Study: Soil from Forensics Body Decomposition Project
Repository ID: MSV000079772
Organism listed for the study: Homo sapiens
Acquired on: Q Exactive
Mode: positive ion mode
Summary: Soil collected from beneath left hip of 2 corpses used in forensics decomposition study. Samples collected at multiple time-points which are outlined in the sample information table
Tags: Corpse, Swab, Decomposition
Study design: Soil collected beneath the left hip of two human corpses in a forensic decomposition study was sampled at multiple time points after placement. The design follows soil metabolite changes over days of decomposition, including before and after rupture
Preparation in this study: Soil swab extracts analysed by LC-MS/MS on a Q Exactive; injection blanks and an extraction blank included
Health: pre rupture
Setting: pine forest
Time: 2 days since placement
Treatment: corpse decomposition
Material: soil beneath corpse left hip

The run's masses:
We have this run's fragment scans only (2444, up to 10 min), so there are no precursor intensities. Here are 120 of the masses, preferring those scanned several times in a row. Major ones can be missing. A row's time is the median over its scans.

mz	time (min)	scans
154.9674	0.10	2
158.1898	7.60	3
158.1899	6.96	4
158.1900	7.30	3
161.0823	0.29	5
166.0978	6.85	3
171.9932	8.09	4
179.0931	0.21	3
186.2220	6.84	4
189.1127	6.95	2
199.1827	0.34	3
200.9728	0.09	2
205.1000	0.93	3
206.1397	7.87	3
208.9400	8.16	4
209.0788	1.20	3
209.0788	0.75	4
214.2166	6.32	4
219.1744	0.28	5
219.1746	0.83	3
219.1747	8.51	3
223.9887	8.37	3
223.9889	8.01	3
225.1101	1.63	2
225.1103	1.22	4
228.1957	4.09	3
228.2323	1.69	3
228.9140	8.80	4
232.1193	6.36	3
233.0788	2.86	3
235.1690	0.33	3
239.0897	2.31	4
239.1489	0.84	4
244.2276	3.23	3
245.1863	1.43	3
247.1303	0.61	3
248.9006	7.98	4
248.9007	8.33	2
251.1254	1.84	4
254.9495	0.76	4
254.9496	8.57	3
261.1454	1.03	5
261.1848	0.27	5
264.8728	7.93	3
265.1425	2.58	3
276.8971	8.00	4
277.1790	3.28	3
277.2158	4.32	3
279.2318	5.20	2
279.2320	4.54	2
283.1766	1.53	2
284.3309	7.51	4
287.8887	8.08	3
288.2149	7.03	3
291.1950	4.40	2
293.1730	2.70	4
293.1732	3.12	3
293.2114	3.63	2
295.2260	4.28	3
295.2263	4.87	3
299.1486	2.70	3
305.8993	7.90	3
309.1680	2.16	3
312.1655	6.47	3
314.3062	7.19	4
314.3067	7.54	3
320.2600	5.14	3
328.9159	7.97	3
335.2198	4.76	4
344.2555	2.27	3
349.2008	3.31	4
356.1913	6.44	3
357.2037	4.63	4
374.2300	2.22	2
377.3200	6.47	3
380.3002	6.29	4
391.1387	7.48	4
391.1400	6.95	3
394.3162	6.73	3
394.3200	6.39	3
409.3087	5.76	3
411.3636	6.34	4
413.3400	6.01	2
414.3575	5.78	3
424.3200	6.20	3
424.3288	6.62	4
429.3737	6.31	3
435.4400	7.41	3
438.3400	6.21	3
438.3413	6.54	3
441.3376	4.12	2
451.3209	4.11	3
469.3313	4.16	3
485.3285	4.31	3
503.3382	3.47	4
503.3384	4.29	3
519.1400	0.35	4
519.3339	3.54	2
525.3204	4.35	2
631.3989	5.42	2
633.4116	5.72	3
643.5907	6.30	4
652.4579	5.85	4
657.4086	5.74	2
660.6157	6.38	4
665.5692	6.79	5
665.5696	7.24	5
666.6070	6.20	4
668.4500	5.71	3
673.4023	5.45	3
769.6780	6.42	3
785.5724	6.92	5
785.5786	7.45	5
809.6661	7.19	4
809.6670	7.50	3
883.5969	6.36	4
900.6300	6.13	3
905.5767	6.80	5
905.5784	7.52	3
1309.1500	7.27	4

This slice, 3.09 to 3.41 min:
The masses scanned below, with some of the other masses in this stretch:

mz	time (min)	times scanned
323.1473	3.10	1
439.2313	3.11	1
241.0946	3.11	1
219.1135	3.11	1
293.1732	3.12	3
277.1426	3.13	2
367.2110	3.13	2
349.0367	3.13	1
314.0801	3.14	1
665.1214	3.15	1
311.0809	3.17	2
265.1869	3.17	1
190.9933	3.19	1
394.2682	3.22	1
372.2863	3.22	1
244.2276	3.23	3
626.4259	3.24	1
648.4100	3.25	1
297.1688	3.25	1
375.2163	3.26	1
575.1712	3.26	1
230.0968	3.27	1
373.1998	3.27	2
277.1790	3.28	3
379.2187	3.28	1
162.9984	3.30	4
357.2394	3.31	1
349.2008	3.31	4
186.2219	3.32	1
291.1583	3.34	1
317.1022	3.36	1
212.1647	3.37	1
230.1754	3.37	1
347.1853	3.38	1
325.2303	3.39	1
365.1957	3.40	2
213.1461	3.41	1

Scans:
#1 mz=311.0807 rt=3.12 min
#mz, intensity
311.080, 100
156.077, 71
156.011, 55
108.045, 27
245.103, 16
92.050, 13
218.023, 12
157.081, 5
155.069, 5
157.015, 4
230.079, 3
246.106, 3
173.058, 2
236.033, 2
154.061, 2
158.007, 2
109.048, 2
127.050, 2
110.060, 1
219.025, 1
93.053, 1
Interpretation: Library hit: Sulfadimethoxine; C12H14N4O4S; [M+H]+; COc1cc(NS(=O)(=O)c2ccc(N)cc2)nc(OC)n1. The isomer Sulfadoxine (COc1ncnc(NS(=O)(=O)c2ccc(N)cc2)c1OC) fits about as well. Class: Benzenoids > Benzene and substituted derivatives.
Assigned peaks:
  311.080 C12H15N4O4S+ (precursor)
  245.103 C12H13N4O2+ loss of H2O2S
  218.023 C6H8N3O4S+ loss of C6H7N
  156.077 C6H10N3O2+
  156.011 C6H6NO2S+
  154.061 C6H8N3O2+
  127.050 C5H7N2O2+
  110.060 C6H8NO+
  108.045 C6H6NO+
  92.050 C6H6N+

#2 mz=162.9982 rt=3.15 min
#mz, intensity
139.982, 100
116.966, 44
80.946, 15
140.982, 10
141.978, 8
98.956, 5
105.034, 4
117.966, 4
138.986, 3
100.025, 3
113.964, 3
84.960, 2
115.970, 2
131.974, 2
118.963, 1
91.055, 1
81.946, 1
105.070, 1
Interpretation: Reads as inorganic or metal-containing ion. Confidence 0.80.

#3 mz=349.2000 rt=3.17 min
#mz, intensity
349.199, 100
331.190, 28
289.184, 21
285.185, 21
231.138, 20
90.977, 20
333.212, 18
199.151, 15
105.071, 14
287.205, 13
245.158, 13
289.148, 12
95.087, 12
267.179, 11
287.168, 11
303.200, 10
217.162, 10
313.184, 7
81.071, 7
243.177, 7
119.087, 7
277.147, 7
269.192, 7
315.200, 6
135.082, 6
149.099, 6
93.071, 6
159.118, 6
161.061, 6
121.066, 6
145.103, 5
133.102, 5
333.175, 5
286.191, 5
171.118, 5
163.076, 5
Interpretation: Neutral losses: H2O to 331.190, CH2O2 + H2O to 285.185. Small ions: 121.066 C8H9O+, 93.071 C7H9+. No formula scored well. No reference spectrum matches.

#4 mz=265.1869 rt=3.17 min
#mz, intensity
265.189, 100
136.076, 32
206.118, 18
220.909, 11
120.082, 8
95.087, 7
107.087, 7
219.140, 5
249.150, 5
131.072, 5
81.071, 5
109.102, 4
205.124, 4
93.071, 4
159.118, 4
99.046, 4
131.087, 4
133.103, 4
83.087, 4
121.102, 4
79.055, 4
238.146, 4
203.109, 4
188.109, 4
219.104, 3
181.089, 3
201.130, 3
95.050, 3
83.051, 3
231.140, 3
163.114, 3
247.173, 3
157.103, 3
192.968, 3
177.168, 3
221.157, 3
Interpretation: No formula scored well. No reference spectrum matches.

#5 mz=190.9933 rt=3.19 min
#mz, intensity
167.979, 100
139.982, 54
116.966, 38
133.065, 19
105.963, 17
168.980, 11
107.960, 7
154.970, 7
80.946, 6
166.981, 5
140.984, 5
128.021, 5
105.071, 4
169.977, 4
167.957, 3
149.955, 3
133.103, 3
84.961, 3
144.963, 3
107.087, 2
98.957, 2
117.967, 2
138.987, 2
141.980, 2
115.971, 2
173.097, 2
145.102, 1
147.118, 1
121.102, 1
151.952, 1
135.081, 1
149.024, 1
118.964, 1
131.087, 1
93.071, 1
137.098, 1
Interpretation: Reads as inorganic or metal-containing ion. Confidence 0.80.

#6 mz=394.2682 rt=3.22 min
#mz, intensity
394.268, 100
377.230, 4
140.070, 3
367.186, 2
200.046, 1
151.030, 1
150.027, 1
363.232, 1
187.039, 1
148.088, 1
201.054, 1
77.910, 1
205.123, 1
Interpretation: The ion is C19H37N3NaO4+. This ion alone may not settle the call.

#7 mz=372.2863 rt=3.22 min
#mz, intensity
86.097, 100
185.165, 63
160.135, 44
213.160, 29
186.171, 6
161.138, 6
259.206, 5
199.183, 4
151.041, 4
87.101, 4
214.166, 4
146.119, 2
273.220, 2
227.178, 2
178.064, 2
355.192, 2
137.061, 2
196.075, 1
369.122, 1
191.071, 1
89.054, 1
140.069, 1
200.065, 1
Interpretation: Ion C19H38N3O4+, likely [M+H]+ of C19H37N3O4; structure open. Confidence 0.96. Class: Polypeptides.
Assigned peaks:
  259.206 C18H27O+
  213.160 C11H21N2O2+
  185.165 C10H21N2O+
  86.097 C5H12N+

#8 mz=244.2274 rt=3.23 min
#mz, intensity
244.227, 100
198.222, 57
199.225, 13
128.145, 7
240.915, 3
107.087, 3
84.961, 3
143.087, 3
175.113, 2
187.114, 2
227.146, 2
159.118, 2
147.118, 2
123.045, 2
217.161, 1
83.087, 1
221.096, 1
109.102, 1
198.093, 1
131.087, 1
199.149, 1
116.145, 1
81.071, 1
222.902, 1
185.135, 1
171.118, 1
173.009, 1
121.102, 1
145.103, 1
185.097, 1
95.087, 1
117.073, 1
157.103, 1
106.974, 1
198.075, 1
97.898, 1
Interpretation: Ion C14H30NO2+, likely [M+H]+ of C14H29NO2; structure open. Confidence 0.80. Class: Carboxylic acids and derivatives.
Assigned peaks:
  244.227 C14H30NO2+ (precursor)
  198.222 C13H28N+ loss of CH2O2
Ranked candidates for C14H29NO2 [M+H]+:
  CCCCCCCCNC(C(=O)O)C(C)CC, p=24%
  2-Amino-tetradecanoic acid, CCCCCCCCCCCCC(N)C(=O)O, p=5%
  CCCCCCNC(CCCCCC)C(=O)O (in silico), p=3%
  CCCCCCCNC(CCCCC)C(=O)O (in silico), p=3%
  something else, p=65%

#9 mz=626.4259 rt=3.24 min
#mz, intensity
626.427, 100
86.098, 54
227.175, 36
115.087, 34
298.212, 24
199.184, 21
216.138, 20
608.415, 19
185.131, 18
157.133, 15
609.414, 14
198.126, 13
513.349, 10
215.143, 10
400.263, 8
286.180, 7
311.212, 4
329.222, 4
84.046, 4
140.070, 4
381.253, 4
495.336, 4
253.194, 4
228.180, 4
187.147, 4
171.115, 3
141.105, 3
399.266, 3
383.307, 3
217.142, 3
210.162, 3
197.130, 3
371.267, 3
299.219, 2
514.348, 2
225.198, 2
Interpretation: Ion C30H56N7O7+, likely [M+H]+ of C30H55N7O7; structure open. Confidence 0.96. Class: Carboxylic acids and derivatives.
Assigned peaks:
  626.427 C30H56N7O7+ (precursor)
  608.415 C30H54N7O6+ loss of H2O
  495.336 C29H43N4O3+
  383.307 C25H39N2O+
  371.267 C18H35N4O4+
  329.222 C20H29N2O2+
  311.212 C20H27N2O+
  299.219 C13H27N6O2+
  298.212 C15H28N3O3+
  253.194 C19H25+
  227.175 C12H23N2O2+
  225.198 C13H25N2O+
  215.143 C15H19O+
  157.133 C8H17N2O+
  115.087 C5H11N2O+

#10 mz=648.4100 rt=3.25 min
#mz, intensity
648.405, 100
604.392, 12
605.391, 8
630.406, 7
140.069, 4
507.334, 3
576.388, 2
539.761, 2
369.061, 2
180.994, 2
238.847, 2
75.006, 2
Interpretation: Appears at about the same time as scan 9, and the two masses fit one molecule, C30H55N7O7, as [M+H]+ there and [M+Na]+ here. The ion is then C30H55N7NaO7+.
Assigned peaks:
  648.405 C30H55N7NaO7+ (precursor)
  604.392 C29H53N6NaO6+•

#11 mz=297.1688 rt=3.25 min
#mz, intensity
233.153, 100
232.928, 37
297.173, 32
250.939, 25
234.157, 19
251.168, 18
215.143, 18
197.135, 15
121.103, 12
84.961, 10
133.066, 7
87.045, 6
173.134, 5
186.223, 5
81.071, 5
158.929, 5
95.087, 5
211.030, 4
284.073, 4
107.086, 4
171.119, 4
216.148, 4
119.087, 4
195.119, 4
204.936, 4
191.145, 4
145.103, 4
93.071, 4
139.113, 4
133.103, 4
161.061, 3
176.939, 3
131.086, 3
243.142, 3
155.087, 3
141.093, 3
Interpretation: Neutral losses: CH2O2 + H2O to 233.153. Small ions: 173.134 C13H17+. No formula scored well. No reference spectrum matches.

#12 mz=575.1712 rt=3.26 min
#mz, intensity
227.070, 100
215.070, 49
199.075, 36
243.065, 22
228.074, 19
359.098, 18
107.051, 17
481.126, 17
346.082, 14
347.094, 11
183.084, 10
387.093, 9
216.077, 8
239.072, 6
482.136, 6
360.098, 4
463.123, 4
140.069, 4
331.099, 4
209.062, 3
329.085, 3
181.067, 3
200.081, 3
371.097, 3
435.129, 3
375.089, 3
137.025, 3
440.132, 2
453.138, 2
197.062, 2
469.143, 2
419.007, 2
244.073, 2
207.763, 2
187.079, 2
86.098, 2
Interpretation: Ion C35H27O8+, likely [M+H]+ of C35H26O8; structure open. Confidence 0.74. Class: 2-arylbenzofuran flavonoids.
Assigned peaks:
  346.082 C21H14O5+•
  243.065 C14H11O4+
  239.072 C15H11O3+
  227.070 C14H11O3+
  215.070 C13H11O3+
  199.075 C13H11O2+
Ranked candidates for C35H26O8 [M+H]+:
  Viniferal, O=Cc1ccc2c(c1)C(c1cc(O)cc3c1C(c1cc(O)cc(O)c1)C(c1ccc(O)cc1)O3)C(c1ccc(O)cc1)O2, p=43%
  vitisinol B, O=Cc1ccc(O)c(C2c3cc(O)cc4c3C(c3cc(O)cc(O)c3C2c2ccc(O)cc2)C(c2ccc(O)cc2)O4)c1, p=11%
  O=Cc1ccc(O)c(C2c3cc(O)cc4c3C(c3c(O)ccc(O)c3C2c2ccc(O)cc2)C(c2ccc(O)cc2)O4)c1, p=5%
  something else, p=41%

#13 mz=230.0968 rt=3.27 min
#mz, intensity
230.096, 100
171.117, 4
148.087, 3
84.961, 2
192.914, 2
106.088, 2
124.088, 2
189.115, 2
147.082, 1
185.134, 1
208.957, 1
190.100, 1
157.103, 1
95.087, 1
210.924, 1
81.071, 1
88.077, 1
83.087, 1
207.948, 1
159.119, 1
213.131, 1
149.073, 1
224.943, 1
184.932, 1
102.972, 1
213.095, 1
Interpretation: Small ions: 95.087 C7H11+, 88.077 C4H10NO+, 83.087 C6H11+, 81.071 C6H9+. No formula scored well. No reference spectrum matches.

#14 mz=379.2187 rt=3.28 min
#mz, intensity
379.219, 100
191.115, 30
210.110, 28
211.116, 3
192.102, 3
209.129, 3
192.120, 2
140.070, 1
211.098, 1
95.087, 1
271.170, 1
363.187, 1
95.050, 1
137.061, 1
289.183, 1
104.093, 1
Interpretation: Ion C18H32N2NaO5+, likely [M+Na]+ of C18H32N2O5; structure open. Confidence 0.90.
Assigned peaks:
  379.219 C18H32N2NaO5+ (precursor)
  210.110 C9H17NNaO3+
  209.129 C11H17N2O2+
  192.102 C11H14NO2+
  191.115 C9H16N2NaO+

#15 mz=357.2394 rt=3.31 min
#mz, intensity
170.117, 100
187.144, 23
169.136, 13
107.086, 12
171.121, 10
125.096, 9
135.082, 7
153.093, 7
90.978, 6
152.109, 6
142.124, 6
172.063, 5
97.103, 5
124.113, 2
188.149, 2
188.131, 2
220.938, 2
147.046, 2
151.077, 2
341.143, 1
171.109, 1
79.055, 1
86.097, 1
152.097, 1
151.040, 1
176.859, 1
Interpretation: Elutes with scan 14, and the two masses fit one molecule, C18H32N2O5, as [M+Na]+ there and [M+H]+ here. So this ion is probably C18H33N2O5+.
Assigned peaks:
  187.144 C9H19N2O2+
  170.117 C9H16NO2+
  125.096 C8H13O+
  107.086 C8H11+

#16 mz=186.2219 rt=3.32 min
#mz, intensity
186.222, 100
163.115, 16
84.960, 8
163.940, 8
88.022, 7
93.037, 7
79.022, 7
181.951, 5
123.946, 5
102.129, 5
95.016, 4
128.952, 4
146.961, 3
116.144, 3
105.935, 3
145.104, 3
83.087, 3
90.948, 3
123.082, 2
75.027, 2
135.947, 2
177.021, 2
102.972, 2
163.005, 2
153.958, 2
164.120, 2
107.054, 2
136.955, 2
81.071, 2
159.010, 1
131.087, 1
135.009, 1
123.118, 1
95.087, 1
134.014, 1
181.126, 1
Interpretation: Tentative composition C12H28N+. The call may need more than this one scan.

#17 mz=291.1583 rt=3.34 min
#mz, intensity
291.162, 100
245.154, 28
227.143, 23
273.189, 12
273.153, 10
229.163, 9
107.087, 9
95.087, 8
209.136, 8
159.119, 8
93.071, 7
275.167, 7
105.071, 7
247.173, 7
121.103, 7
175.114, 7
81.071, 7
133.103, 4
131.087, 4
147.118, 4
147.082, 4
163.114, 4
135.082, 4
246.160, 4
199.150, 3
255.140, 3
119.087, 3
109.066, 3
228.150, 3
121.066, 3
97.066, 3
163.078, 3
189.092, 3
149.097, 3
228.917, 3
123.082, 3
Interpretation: Neutral losses: CH2O2 to 245.154, CH2O2 + H2O to 227.143. Small ions: 135.082 C9H11O+, 131.087 C10H11+, 121.066 C8H9O+, 119.087 C9H11+, 97.066 C6H9O+, 81.071 C6H9+. No formula scored well. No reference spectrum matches.

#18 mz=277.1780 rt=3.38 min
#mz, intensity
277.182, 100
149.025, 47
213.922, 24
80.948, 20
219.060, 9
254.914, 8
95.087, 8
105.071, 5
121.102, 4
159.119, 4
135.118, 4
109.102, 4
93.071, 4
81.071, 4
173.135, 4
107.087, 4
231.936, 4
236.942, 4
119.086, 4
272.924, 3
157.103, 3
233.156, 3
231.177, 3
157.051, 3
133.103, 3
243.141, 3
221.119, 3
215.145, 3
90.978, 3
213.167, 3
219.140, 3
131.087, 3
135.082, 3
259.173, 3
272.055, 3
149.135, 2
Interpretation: The ion is C17H25O3+. A better scan would help confirm this.

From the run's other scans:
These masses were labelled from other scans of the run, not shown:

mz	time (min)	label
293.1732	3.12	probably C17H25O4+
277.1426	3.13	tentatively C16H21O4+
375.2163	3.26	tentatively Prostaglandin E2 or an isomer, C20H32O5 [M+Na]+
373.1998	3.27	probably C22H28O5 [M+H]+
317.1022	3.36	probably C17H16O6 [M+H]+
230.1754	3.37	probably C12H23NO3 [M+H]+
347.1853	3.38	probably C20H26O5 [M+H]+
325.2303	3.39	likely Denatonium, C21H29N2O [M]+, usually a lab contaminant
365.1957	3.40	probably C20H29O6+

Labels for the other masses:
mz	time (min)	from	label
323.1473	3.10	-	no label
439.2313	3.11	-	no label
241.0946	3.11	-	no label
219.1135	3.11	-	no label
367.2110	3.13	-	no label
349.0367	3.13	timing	probably [M+K]+ of the molecule that gives 311.0809 (putatively Sulfadimethoxine or an isomer), often an added standard
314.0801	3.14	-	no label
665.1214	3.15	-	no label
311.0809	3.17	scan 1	putatively Sulfadimethoxine or an isomer, C12H14N4O4S [M+H]+, often an added standard
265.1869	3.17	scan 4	no label
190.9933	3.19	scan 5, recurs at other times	probably an inorganic or metal-containing ion (perhaps background, or a peak's tail)
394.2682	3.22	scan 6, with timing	probably [M+Na]+ of the molecule that gives 372.2863 (C19H37N3O4)
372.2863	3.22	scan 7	probably C19H37N3O4 [M+H]+
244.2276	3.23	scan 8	probably C14H29NO2 [M+H]+
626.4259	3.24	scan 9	probably C30H55N7O7 [M+H]+
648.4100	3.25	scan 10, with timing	probably [M+Na]+ of the molecule that gives 626.4259 (C30H55N7O7)
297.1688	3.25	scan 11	no label
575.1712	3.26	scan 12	probably C35H26O8 [M+H]+
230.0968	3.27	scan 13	no label
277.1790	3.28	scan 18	probably C17H25O3+
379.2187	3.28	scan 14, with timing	probably [M+Na]+ of the molecule that gives 357.2394 (C18H32N2O5)
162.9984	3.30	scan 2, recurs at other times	probably an inorganic or metal-containing ion (perhaps background, or a peak's tail)
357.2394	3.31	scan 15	probably C18H32N2O5 [M+H]+
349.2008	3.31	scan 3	no label
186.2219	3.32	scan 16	tentatively C12H28N+
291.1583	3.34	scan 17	no label
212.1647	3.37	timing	probably [M+H-H2O]+ of the molecule that gives 230.1754 (C12H23NO3)
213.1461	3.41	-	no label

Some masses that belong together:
- At 3.17 min, 2 masses probably come from one molecule, putatively Sulfadimethoxine or an isomer (C12H14N4O4S), often an added standard: 311.0809 [M+H]+ and 349.0367 [M+K]+.
- At 3.22 min, 2 masses probably come from one molecule, C19H37N3O4: 372.2863 [M+H]+ and 394.2682 [M+Na]+.
- At 3.24 min, 2 masses probably come from one molecule, C30H55N7O7: 626.4259 [M+H]+ and 648.4100 [M+Na]+.
- At 3.31 min, 2 masses probably come from one molecule, C18H32N2O5: 357.2394 [M+H]+ and 379.2187 [M+Na]+.
- At 3.37 min, 2 masses probably come from one molecule, C12H23NO3: 230.1754 [M+H]+ and 212.1647 [M+H-H2O]+.